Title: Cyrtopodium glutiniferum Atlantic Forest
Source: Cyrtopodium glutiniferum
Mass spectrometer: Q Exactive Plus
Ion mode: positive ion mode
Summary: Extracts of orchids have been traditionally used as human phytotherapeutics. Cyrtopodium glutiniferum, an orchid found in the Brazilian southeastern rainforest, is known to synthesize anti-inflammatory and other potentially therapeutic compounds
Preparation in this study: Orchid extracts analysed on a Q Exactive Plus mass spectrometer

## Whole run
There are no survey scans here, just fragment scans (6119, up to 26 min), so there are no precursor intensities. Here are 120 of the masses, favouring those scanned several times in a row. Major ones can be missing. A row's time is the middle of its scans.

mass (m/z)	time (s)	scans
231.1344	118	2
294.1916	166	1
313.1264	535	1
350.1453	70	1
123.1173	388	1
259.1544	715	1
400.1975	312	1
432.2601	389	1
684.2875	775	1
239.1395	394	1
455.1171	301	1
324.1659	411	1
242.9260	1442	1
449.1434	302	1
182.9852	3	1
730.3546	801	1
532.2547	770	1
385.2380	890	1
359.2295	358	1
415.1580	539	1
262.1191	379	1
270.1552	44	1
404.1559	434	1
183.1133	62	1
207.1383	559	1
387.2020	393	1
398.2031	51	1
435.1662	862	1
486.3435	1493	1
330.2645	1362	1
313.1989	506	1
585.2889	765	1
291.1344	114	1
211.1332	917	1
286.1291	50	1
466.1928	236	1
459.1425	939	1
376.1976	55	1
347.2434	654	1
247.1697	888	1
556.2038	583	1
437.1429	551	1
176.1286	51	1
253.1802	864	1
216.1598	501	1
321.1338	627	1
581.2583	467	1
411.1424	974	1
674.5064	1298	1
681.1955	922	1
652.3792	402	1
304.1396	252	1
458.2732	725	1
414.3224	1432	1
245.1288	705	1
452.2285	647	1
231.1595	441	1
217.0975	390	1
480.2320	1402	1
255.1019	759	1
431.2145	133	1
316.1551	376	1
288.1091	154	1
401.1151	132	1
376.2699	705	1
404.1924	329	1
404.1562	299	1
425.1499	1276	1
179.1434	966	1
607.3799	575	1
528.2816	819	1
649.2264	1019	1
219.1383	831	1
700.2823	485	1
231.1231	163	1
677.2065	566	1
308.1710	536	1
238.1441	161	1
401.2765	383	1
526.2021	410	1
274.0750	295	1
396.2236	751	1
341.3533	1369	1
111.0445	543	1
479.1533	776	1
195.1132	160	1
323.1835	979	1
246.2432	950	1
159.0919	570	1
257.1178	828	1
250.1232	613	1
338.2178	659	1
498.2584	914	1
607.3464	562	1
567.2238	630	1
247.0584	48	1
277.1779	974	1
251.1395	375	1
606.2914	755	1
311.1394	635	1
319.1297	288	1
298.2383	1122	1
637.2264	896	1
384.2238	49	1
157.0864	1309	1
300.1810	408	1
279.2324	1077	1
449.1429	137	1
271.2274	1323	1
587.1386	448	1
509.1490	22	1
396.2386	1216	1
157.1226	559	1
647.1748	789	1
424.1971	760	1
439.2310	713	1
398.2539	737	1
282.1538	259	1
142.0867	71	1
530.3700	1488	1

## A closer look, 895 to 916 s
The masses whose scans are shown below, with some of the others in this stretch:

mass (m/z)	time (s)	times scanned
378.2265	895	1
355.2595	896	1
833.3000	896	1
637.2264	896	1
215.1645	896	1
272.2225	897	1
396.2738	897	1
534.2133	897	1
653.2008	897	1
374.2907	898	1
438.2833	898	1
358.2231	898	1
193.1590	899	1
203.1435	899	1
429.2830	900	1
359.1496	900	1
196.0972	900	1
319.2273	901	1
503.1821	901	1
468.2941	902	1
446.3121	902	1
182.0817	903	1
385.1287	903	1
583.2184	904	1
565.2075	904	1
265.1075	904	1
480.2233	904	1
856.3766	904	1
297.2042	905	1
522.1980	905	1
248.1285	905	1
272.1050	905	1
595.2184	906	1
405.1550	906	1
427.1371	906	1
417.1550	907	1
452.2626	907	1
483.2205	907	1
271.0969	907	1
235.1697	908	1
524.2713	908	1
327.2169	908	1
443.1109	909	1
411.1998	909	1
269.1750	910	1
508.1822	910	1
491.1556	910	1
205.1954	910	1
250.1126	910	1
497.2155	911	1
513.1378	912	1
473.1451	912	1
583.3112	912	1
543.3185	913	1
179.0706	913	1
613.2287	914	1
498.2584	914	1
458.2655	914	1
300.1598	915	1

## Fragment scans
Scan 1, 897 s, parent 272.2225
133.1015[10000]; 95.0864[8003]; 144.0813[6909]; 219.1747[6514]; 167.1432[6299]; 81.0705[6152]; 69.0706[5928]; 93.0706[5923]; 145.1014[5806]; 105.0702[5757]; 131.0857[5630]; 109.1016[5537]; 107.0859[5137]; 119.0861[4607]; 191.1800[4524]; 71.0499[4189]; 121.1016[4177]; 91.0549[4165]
Likely formula C15H26O3 ([M+NH4]+, ion C15H30NO3+). (p = 0.94).
Peaks:
219.1747 C15H23O+ (loss of 2 H2O + NH3)
191.1800 C14H23+
167.1432 C11H19O+ (loss of C4H11NO2)
145.1014 C11H13+
133.1015 C10H13+
131.0857 C10H11+
121.1016 C9H13+
119.0861 C9H11+
109.1016 C8H13+ (loss of C7H17NO3)
107.0859 C8H11+
105.0702 C8H9+
95.0864 C7H11+ (loss of C8H19NO3)
93.0706 C7H9+
91.0549 C7H7+
81.0705 C6H9+ (loss of C9H21NO3)
71.0499 C4H7O+
69.0706 C5H9+

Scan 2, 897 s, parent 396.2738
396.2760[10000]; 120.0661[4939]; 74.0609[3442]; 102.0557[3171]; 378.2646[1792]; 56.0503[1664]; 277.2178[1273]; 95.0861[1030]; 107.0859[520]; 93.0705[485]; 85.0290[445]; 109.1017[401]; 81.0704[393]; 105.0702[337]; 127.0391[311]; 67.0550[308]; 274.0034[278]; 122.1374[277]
Level 3: related to FA 18:3 amide of threonine, with +O (+15.9949 Da). (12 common, 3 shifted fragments) That gives C22H37NO5 ([M+H]+). Suggests an extra oxygen (hydroxylated or oxidized form). The formula is firmer than the structure.
Peaks:
396.2760 precursor
277.2178 C18H29O2+ (loss of C4H9NO3)
120.0661 C4H10NO3+
109.1017 C8H13+
107.0859 C8H11+
105.0702 C8H9+
102.0557 C4H8NO2+
95.0861 C7H11+
93.0705 C7H9+
81.0704 C6H9+
74.0609 C3H8NO+
67.0550 C5H7+
56.0503 C3H6N+

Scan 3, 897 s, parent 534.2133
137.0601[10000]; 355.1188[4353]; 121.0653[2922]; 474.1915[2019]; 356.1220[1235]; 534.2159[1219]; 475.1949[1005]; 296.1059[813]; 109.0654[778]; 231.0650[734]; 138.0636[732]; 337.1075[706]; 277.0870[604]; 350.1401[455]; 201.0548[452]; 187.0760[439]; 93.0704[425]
Ion formula C30H32NO8+; adduct and structure open. (p = 0.98).
Peaks:
534.2159 precursor
355.1188 C20H19O6+ (loss of C10H13NO2)
350.1401 C21H20NO4+ (loss of C9H12O4)
277.0870 C18H13O3+
201.0548 C12H9O3+
187.0760 C12H11O2+
137.0601 C8H9O2+
121.0653 C8H9O+
109.0654 C7H9O+
93.0704 C7H9+

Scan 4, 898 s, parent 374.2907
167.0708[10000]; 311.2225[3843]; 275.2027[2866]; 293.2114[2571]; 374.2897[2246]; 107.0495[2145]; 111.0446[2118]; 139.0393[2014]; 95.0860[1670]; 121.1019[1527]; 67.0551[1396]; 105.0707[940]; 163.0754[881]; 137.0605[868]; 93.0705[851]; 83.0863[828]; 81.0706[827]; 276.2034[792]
Best ion formula, uncertain: C20H40NO5+. (p = 0.82).
Peaks:
374.2897 precursor
311.2225 C18H31O4+
275.2027 C18H27O2+
167.0708 C9H11O3+
163.0754 C10H11O2+
139.0393 C7H7O3+
137.0605 C8H9O2+
121.1019 C9H13+
111.0446 C6H7O2+
107.0495 C7H7O+
105.0707 C8H9+
95.0860 C7H11+
93.0705 C7H9+
83.0863 C6H11+
81.0706 C6H9+
67.0551 C5H7+

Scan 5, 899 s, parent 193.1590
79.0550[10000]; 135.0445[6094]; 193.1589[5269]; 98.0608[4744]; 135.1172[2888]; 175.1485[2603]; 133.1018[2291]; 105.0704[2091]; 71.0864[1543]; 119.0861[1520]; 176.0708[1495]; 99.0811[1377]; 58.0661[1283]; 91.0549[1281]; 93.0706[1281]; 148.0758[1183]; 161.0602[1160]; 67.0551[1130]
Ion formula C13H21O+; adduct and structure open. (p = 1.00).
Peaks:
193.1589 precursor
175.1485 C13H19+ (loss of H2O)
135.1172 C10H15+ (loss of C3H6O)
133.1018 C10H13+ (loss of C3H8O)
119.0861 C9H11+ (loss of C4H10O)
105.0704 C8H9+ (loss of C5H12O)
99.0811 C6H11O+ (loss of C7H10)
93.0706 C7H9+ (loss of C6H12O)
91.0549 C7H7+ (loss of C6H14O)
79.0550 C6H7+ (loss of C7H14O)
71.0864 C5H11+ (loss of C8H10O)
67.0551 C5H7+ (loss of C8H14O)

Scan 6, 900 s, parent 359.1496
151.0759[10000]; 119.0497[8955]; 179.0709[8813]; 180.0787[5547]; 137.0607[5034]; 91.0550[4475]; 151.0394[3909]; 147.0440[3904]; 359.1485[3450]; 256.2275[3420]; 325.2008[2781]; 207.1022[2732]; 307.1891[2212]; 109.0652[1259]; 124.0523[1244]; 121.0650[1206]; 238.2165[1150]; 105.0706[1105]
Ion formula C20H23O6+; adduct and structure open. (p = 1.00).
Peaks:
359.1485 precursor
207.1022 C12H15O3+ (loss of C8H8O3)
180.0787 C10H12O3+•
179.0709 C10H11O3+ (loss of C10H12O3)
151.0759 C9H11O2+
151.0394 C8H7O3+
147.0440 C9H7O2+
137.0607 C8H9O2+
124.0523 C7H8O2+•
121.0650 C8H9O+
119.0497 C8H7O+
109.0652 C7H9O+
105.0706 C8H9+
91.0550 C7H7+

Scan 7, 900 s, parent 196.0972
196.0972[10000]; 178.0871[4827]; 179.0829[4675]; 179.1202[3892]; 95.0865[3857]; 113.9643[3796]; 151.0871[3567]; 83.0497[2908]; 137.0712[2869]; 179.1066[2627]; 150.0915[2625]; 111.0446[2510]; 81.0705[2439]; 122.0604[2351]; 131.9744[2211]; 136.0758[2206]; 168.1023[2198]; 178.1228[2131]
Ion formula C10H14NO3+; adduct and structure open. Another ion of the same compound would help confirm this. (p = 0.94).
Peaks:
196.0972 precursor
178.0871 C10H12NO2+ (loss of H2O)
168.1023 C9H14NO2+ (loss of CO)
150.0915 C9H12NO+ (loss of CH2O2)
111.0446 C6H7O2+ (loss of C4H7NO)
95.0865 C7H11+ (loss of C3H3NO3)
83.0497 C5H7O+ (loss of C5H7NO2)
81.0705 C6H9+ (loss of C4H5NO3)

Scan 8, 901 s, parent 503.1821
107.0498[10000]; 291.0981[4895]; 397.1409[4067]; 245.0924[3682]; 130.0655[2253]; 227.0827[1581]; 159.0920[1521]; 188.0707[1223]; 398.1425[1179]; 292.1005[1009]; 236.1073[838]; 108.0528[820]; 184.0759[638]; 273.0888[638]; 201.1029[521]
Likely formula C28H26N2O7 ([M+H]+, ion C28H27N2O7+). (p = 0.97). Likely class: Carboxylic acids and derivatives.
Peaks:
397.1409 C21H21N2O6+ (loss of C7H6O)
273.0888 C14H13N2O4+
227.0827 C13H11N2O2+
201.1029 C12H13N2O+
188.0707 C11H10NO2+
184.0759 C12H10NO+
159.0920 C10H11N2+
130.0655 C9H8N+
107.0498 C7H7O+

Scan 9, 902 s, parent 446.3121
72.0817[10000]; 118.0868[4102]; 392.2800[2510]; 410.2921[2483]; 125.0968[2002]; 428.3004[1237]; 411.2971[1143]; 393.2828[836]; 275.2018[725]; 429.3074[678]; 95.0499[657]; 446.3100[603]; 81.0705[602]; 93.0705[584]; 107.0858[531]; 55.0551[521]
Likely formula C23H43NO7 ([M+H]+, ion C23H44NO7+). (p = 0.79).
Peaks:
446.3100 precursor
410.2921 C23H40NO5+ (loss of 2 H2O)
125.0968 C8H13O+
118.0868 C5H12NO2+
107.0858 C8H11+
95.0499 C6H7O+
93.0705 C7H9+
81.0705 C6H9+
72.0817 C4H10N+
55.0551 C4H7+

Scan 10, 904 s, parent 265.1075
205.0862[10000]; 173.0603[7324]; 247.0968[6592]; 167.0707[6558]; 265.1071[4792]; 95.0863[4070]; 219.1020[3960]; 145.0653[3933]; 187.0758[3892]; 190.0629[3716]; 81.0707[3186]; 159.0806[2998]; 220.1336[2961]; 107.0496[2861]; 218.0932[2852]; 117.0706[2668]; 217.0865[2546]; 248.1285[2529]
Ion formula C14H17O5+; adduct and structure open. (p = 0.99).
Peaks:
265.1071 precursor
219.1020 C13H15O3+ (loss of CH2O2)
217.0865 C13H13O3+ (loss of CH4O2)
205.0862 C12H13O3+ (loss of C2H4O2)
190.0629 C11H10O3+•
187.0758 C12H11O2+ (loss of C2H6O3)
173.0603 C11H9O2+ (loss of C3H8O3)
167.0707 C9H11O3+ (loss of C5H6O2)
159.0806 C11H11O+ (loss of C3H6O4)
145.0653 C10H9O+ (loss of C4H8O4)
117.0706 C9H9+ (loss of C5H8O5)
107.0496 C7H7O+ (loss of C7H10O4)
95.0863 C7H11+ (loss of C7H6O5)
81.0707 C6H9+ (loss of C8H8O5)
Chance of each structure:
COc1cc(C2OCC3C(O)OCC23)cc(OC)c1O as [M+H-H2O]+ 0.37
COC(=O)C=CC=Cc1cc(OC)c(O)c(OC)c1 as [M+H]+ 0.03
something else 0.60

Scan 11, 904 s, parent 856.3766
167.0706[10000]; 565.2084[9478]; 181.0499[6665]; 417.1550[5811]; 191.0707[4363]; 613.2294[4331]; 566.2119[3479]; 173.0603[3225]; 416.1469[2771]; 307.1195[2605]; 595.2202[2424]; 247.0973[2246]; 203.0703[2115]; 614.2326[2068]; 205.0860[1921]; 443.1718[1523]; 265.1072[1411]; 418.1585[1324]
Ion formula C44H58NO16+; adduct and structure open. (p = 0.93).
Peaks:
613.2294 C32H37O12+
595.2202 C32H35O11+
565.2084 C31H33O10+
443.1718 C24H27O8+
416.1469 C32H18N+
307.1195 C16H19O6+
247.0973 C14H15O4+
191.0707 C11H11O3+
181.0499 C9H9O4+
173.0603 C11H9O2+
167.0706 C9H11O3+

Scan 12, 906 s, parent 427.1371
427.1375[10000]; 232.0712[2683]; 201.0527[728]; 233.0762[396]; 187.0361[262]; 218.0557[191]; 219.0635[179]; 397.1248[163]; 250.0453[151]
Likely formula C21H24O8 ([M+Na]+, ion C21H24NaO8+). (p = 0.97).
Peaks:
427.1375 precursor
232.0712 C11H13NaO4+•
219.0635 C10H12NaO4+
201.0527 C10H10NaO3+
Chance of each structure for C21H24O8 [M+Na]+:
COc1cc(C(=O)C(CO)Oc2c(OC)cc(C=CCO)cc2OC)ccc1O 0.43
Nitidanin, COc1cc(C2Oc3cc(C=CCO)cc(OC)c3OC2CO)cc(OC)c1O 0.09
COc1cc(C=CCO)cc(OC)c1OC(CO)C(O)c1ccc2c(c1)OCO2 (in silico) 0.03
something else 0.45

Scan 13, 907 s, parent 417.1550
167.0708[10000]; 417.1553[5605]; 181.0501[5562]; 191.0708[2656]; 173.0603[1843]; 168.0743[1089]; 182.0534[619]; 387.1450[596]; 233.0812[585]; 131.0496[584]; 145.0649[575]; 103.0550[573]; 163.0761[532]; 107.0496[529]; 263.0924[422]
Ion formula C22H25O8+; adduct and structure open. (p = 1.00).
Peaks:
417.1553 precursor
387.1450 C21H23O7+ (loss of CH2O)
263.0924 C14H15O5+ (loss of C8H10O3)
233.0812 C13H13O4+ (loss of C9H12O4)
191.0708 C11H11O3+
181.0501 C9H9O4+
173.0603 C11H9O2+
167.0708 C9H11O3+
163.0761 C10H11O2+
145.0649 C10H9O+
131.0496 C9H7O+
107.0496 C7H7O+
103.0550 C8H7+

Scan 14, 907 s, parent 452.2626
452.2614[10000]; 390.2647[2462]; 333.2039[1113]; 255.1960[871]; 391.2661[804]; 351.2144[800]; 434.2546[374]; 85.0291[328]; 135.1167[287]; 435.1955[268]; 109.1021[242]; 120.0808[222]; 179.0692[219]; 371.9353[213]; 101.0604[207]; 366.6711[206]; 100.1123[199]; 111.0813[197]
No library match. No formula scored well. Losses from the precursor: H2O to 434.2546. Fragments with one fitting formula: 111.0813 C7H11O+, 109.1021 C8H13+, 101.0604 C5H9O2+, 100.1123 C6H14N+, 85.0291 C4H5O2+.

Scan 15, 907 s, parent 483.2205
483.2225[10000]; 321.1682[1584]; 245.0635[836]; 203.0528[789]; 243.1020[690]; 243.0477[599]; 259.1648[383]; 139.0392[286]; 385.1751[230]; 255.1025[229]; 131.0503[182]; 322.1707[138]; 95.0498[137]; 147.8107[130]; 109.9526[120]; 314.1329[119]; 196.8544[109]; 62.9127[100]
Likely formula C22H36O10 ([M+Na]+, ion C22H36NaO10+). (p = 0.86).
Peaks:
483.2225 precursor
321.1682 C16H26NaO5+ (loss of C6H10O5)
255.1025 C16H15O3+
243.1020 C15H15O3+
203.0528 C6H12NaO6+
139.0392 C7H7O3+
131.0503 C9H7O+
95.0498 C6H7O+

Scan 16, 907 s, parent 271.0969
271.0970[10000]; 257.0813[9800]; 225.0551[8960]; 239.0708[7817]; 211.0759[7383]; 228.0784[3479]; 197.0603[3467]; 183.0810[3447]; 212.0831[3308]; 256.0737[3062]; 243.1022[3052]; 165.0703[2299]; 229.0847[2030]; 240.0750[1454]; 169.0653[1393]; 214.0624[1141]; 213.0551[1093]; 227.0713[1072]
Ion formula C16H15O4+; adduct and structure open. (p = 1.00).
Peaks:
271.0970 precursor
256.0737 C15H12O4+•
243.1022 C15H15O3+ (loss of CO)
239.0708 C15H11O3+ (loss of CH4O)
227.0713 C14H11O3+ (loss of C2H4O)
225.0551 C14H9O3+ (loss of C2H6O)
213.0551 C13H9O3+ (loss of C3H6O)
211.0759 C14H11O2+ (loss of C2H4O2)
197.0603 C13H9O2+ (loss of C3H6O2)
183.0810 C13H11O+ (loss of C3H4O3)
169.0653 C12H9O+ (loss of C4H6O3)
165.0703 C13H9+ (loss of C3H6O4)

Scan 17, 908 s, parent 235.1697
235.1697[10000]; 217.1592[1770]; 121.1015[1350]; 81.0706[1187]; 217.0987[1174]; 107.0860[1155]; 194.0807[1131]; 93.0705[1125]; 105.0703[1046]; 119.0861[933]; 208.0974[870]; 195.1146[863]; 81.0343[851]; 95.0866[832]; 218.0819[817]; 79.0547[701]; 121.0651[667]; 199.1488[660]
Ion formula C15H23O2+; adduct and structure open. (p = 1.00).
Peaks:
235.1697 precursor
217.1592 C15H21O+ (loss of H2O)
199.1488 C15H19+ (loss of 2 H2O)
121.1015 C9H13+ (loss of C6H10O2)
121.0651 C8H9O+ (loss of C7H14O)
119.0861 C9H11+ (loss of C6H12O2)
107.0860 C8H11+ (loss of C7H12O2)
105.0703 C8H9+ (loss of C7H14O2)
95.0866 C7H11+ (loss of C8H12O2)
93.0705 C7H9+ (loss of C8H14O2)
81.0706 C6H9+ (loss of C9H14O2)
81.0343 C5H5O+ (loss of C10H18O)
79.0547 C6H7+ (loss of C9H16O2)

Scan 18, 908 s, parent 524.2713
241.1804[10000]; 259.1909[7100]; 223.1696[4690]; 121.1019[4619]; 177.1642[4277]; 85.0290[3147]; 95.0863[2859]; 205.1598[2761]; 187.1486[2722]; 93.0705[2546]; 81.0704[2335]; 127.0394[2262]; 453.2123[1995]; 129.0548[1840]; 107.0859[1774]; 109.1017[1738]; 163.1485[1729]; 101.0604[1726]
Likely formula C23H38O12 ([M+NH4]+, ion C23H42NO12+). (p = 0.97).
Peaks:
259.1909 C14H27O4+
241.1804 C14H25O3+
223.1696 C14H23O2+
205.1598 C14H21O+
187.1486 C14H19+
177.1642 C13H21+
163.1485 C12H19+
129.0548 C6H9O3+
127.0394 C6H7O3+
121.1019 C9H13+
109.1017 C8H13+
107.0859 C8H11+
101.0604 C5H9O2+
95.0863 C7H11+
93.0705 C7H9+
85.0290 C4H5O2+
81.0704 C6H9+

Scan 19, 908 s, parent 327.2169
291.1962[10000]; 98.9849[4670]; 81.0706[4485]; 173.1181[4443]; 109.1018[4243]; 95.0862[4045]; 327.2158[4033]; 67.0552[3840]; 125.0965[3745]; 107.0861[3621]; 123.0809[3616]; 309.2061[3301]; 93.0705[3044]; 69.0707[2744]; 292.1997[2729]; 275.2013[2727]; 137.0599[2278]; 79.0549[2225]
Likely formula C18H30O5 ([M+H]+, ion C18H31O5+). (p = 0.84).
Peaks:
327.2158 precursor
291.1962 C18H27O3+ (loss of 2 H2O)
173.1181 C9H17O3+ (loss of C9H14O2)
137.0599 C8H9O2+ (loss of C10H22O3)
125.0965 C8H13O+
123.0809 C8H11O+
109.1018 C8H13+
107.0861 C8H11+
95.0862 C7H11+
93.0705 C7H9+
81.0706 C6H9+
79.0549 C6H7+
69.0707 C5H9+
67.0552 C5H7+

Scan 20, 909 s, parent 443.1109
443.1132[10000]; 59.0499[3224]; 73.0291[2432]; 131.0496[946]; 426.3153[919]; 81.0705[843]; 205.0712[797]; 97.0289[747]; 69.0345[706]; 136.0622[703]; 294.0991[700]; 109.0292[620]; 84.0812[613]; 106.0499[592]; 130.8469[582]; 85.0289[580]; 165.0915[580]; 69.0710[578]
Elutes with scan 12, and together they fit one molecule, C21H24O8, as [M+Na]+ there and [M+K]+ here. Going by this scan only: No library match. No formula scored well. Fragments with one fitting formula: 136.0622 C5H6N5+, 131.0496 C9H7O+, 109.0292 C6H5O2+, 97.0289 C5H5O2+, 85.0289 C4H5O2+, 84.0812 C5H10N+, 81.0705 C6H9+, 73.0291 C3H5O2+, 59.0499 C3H7O+. Possible markers: 136.0622 (protonated adenine), 84.0812 (lysine or pipecolate immonium).

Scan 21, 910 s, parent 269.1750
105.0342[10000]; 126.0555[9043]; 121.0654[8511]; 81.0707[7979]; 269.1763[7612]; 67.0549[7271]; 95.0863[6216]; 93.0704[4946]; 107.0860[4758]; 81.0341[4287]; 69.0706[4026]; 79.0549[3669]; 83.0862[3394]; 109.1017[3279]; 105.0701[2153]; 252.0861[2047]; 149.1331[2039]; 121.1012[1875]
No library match. No formula scored well. Fragments with one fitting formula: 149.1331 C11H17+, 121.0654 C8H9O+, 109.1017 C8H13+, 107.0860 C8H11+, 105.0701 C8H9+, 95.0863 C7H11+, 93.0704 C7H9+, 83.0862 C6H11+, 81.0707 C6H9+, 81.0341 C5H5O+, 79.0549 C6H7+, 69.0706 C5H9+, 67.0549 C5H7+.

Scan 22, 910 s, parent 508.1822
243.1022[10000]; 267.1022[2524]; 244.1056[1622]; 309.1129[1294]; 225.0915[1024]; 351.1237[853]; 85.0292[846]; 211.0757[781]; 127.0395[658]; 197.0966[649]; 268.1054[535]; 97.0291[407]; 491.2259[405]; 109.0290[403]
Likely formula C24H26O11 ([M+NH4]+, ion C24H30NO11+). (p = 1.00).
Peaks:
351.1237 C21H19O5+
309.1129 C19H17O4+ (loss of C5H13NO7)
267.1022 C17H15O3+
243.1022 C15H15O3+
225.0915 C15H13O2+
211.0757 C14H11O2+
197.0966 C14H13O+
127.0395 C6H7O3+
109.0290 C6H5O2+
97.0291 C5H5O2+
85.0292 C4H5O2+

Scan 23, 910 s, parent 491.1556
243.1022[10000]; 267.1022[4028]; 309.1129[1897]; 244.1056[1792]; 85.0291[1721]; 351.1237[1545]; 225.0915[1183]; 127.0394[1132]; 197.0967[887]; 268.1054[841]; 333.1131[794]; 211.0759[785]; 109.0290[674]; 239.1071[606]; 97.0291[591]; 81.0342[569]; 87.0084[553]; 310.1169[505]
Comes out with scan 22, and the two masses fit one molecule, C24H26O11, as [M+NH4]+ there and [M+H]+ here. That would make the ion C24H27O11+.
Peaks:
351.1237 C21H19O5+ (loss of C3H8O6)
333.1131 C21H17O4+
267.1022 C17H15O3+
243.1022 C15H15O3+
239.1071 C16H15O2+
225.0915 C15H13O2+
211.0759 C14H11O2+
197.0967 C14H13O+
127.0394 C6H7O3+
109.0290 C6H5O2+
97.0291 C5H5O2+
87.0084 C3H3O3+
85.0291 C4H5O2+
81.0342 C5H5O+

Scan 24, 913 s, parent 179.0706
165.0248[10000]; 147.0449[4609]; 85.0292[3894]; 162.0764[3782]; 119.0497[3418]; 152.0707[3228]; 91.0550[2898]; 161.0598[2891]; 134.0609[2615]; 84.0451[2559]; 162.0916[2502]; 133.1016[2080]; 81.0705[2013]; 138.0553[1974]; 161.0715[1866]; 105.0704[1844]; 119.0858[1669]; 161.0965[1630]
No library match. No formula scored well. Losses from the precursor: H2O to 161.0598, CH4O to 147.0449, C2H4O2 to 119.0497, C2H2O3 to 105.0704. Fragments with one fitting formula: 138.0553 C7H8NO2+, 119.0858 C9H11+, 105.0704 C8H9+, 91.0550 C7H7+, 85.0292 C4H5O2+, 84.0451 C4H6NO+, 81.0705 C6H9+. Possible markers: 91.0550 (benzyl or tropylium), 84.0451 (glutamate or glutamine fragment).

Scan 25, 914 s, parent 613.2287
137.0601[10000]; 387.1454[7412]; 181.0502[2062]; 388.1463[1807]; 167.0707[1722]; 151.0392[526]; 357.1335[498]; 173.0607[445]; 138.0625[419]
Likely formula C32H36O12 ([M+H]+, ion C32H37O12+). (p = 0.78). Likely class: Furanoid lignans.
Peaks:
387.1454 C21H23O7+
181.0502 C9H9O4+
173.0607 C11H9O2+
167.0707 C9H11O3+
151.0392 C8H7O3+
137.0601 C8H9O2+

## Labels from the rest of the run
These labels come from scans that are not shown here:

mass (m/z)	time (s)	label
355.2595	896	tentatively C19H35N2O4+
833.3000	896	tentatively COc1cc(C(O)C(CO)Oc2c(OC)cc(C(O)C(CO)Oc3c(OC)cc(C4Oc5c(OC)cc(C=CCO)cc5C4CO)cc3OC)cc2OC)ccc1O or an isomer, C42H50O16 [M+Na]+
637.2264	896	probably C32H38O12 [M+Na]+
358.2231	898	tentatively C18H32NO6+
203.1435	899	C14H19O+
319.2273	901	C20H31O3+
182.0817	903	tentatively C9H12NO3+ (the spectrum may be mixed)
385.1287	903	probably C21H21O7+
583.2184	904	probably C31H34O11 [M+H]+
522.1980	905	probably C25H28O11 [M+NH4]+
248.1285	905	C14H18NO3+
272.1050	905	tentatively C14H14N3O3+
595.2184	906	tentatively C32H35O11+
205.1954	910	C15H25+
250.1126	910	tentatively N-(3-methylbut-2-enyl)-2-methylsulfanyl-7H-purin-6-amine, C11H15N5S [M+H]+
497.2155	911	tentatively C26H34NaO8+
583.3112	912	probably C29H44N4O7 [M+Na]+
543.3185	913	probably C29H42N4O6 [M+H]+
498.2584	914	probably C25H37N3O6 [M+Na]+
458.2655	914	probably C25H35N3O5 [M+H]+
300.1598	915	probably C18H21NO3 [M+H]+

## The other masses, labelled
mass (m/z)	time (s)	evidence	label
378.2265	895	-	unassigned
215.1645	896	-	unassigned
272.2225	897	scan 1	probably C15H26O3 [M+NH4]+
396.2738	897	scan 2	probably C22H37NO5 [M+H]+
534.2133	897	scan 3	C30H32NO8+
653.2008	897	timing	probably [M+K]+ of the molecule that gives 637.2264 (C32H38O12)
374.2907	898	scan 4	tentatively C20H40NO5+
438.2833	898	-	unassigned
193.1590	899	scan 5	C13H21O+
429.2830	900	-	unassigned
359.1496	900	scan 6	C20H23O6+
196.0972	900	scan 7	probably C10H14NO3+
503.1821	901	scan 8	probably C28H26N2O7 [M+H]+
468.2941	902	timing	probably [M+Na]+ of the molecule that gives 446.3121 (C23H43NO7)
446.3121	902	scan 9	probably C23H43NO7 [M+H]+
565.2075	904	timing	probably [M+H-H2O]+ of the molecule that gives 583.2184 (C31H34O11)
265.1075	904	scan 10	C14H17O5+
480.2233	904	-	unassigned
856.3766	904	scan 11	C44H58NO16+
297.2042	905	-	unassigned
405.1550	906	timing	probably [M+H]+ of the molecule that gives 427.1371 (C21H24O8)
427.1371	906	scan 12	probably C21H24O8 [M+Na]+
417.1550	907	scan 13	C22H25O8+
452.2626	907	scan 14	unassigned
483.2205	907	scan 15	probably C22H36O10 [M+Na]+
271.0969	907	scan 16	C16H15O4+
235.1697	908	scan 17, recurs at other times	C15H23O2+ (perhaps background, or a peak's tail)
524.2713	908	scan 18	probably C23H38O12 [M+NH4]+
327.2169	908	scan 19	probably C18H30O5 [M+H]+
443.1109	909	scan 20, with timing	probably [M+K]+ of the molecule that gives 427.1371 (C21H24O8)
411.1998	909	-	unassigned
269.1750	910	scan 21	unassigned
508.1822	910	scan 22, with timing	probably [M+NH4]+ of the molecule that gives 491.1556 (C24H26O11)
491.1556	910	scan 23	probably C24H26O11 [M+H]+
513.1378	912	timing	probably [M+Na]+ of the molecule that gives 491.1556 (C24H26O11)
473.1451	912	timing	probably [M+H-H2O]+ of the molecule that gives 491.1556 (C24H26O11)
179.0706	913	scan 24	unassigned
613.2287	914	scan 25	probably C32H36O12 [M+H]+

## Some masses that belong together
- At 896 s, 2 masses probably come from one molecule, C32H38O12: 637.2264 [M+Na]+ and 653.2008 [M+K]+.
- At 902 s, 2 masses probably come from one molecule, C23H43NO7: 446.3121 [M+H]+ and 468.2941 [M+Na]+.
- At 904 s, 2 masses probably come from one molecule, C31H34O11: 583.2184 [M+H]+ and 565.2075 [M+H-H2O]+.
- At 906 s, 3 masses probably come from one molecule, C21H24O8: 427.1371 [M+Na]+, 405.1550 [M+H]+ and 443.1109 [M+K]+.
- At 910 s, 4 masses probably come from one molecule, C24H26O11: 491.1556 [M+H]+, 513.1378 [M+Na]+, 508.1822 [M+NH4]+ and 473.1451 [M+H-H2O]+.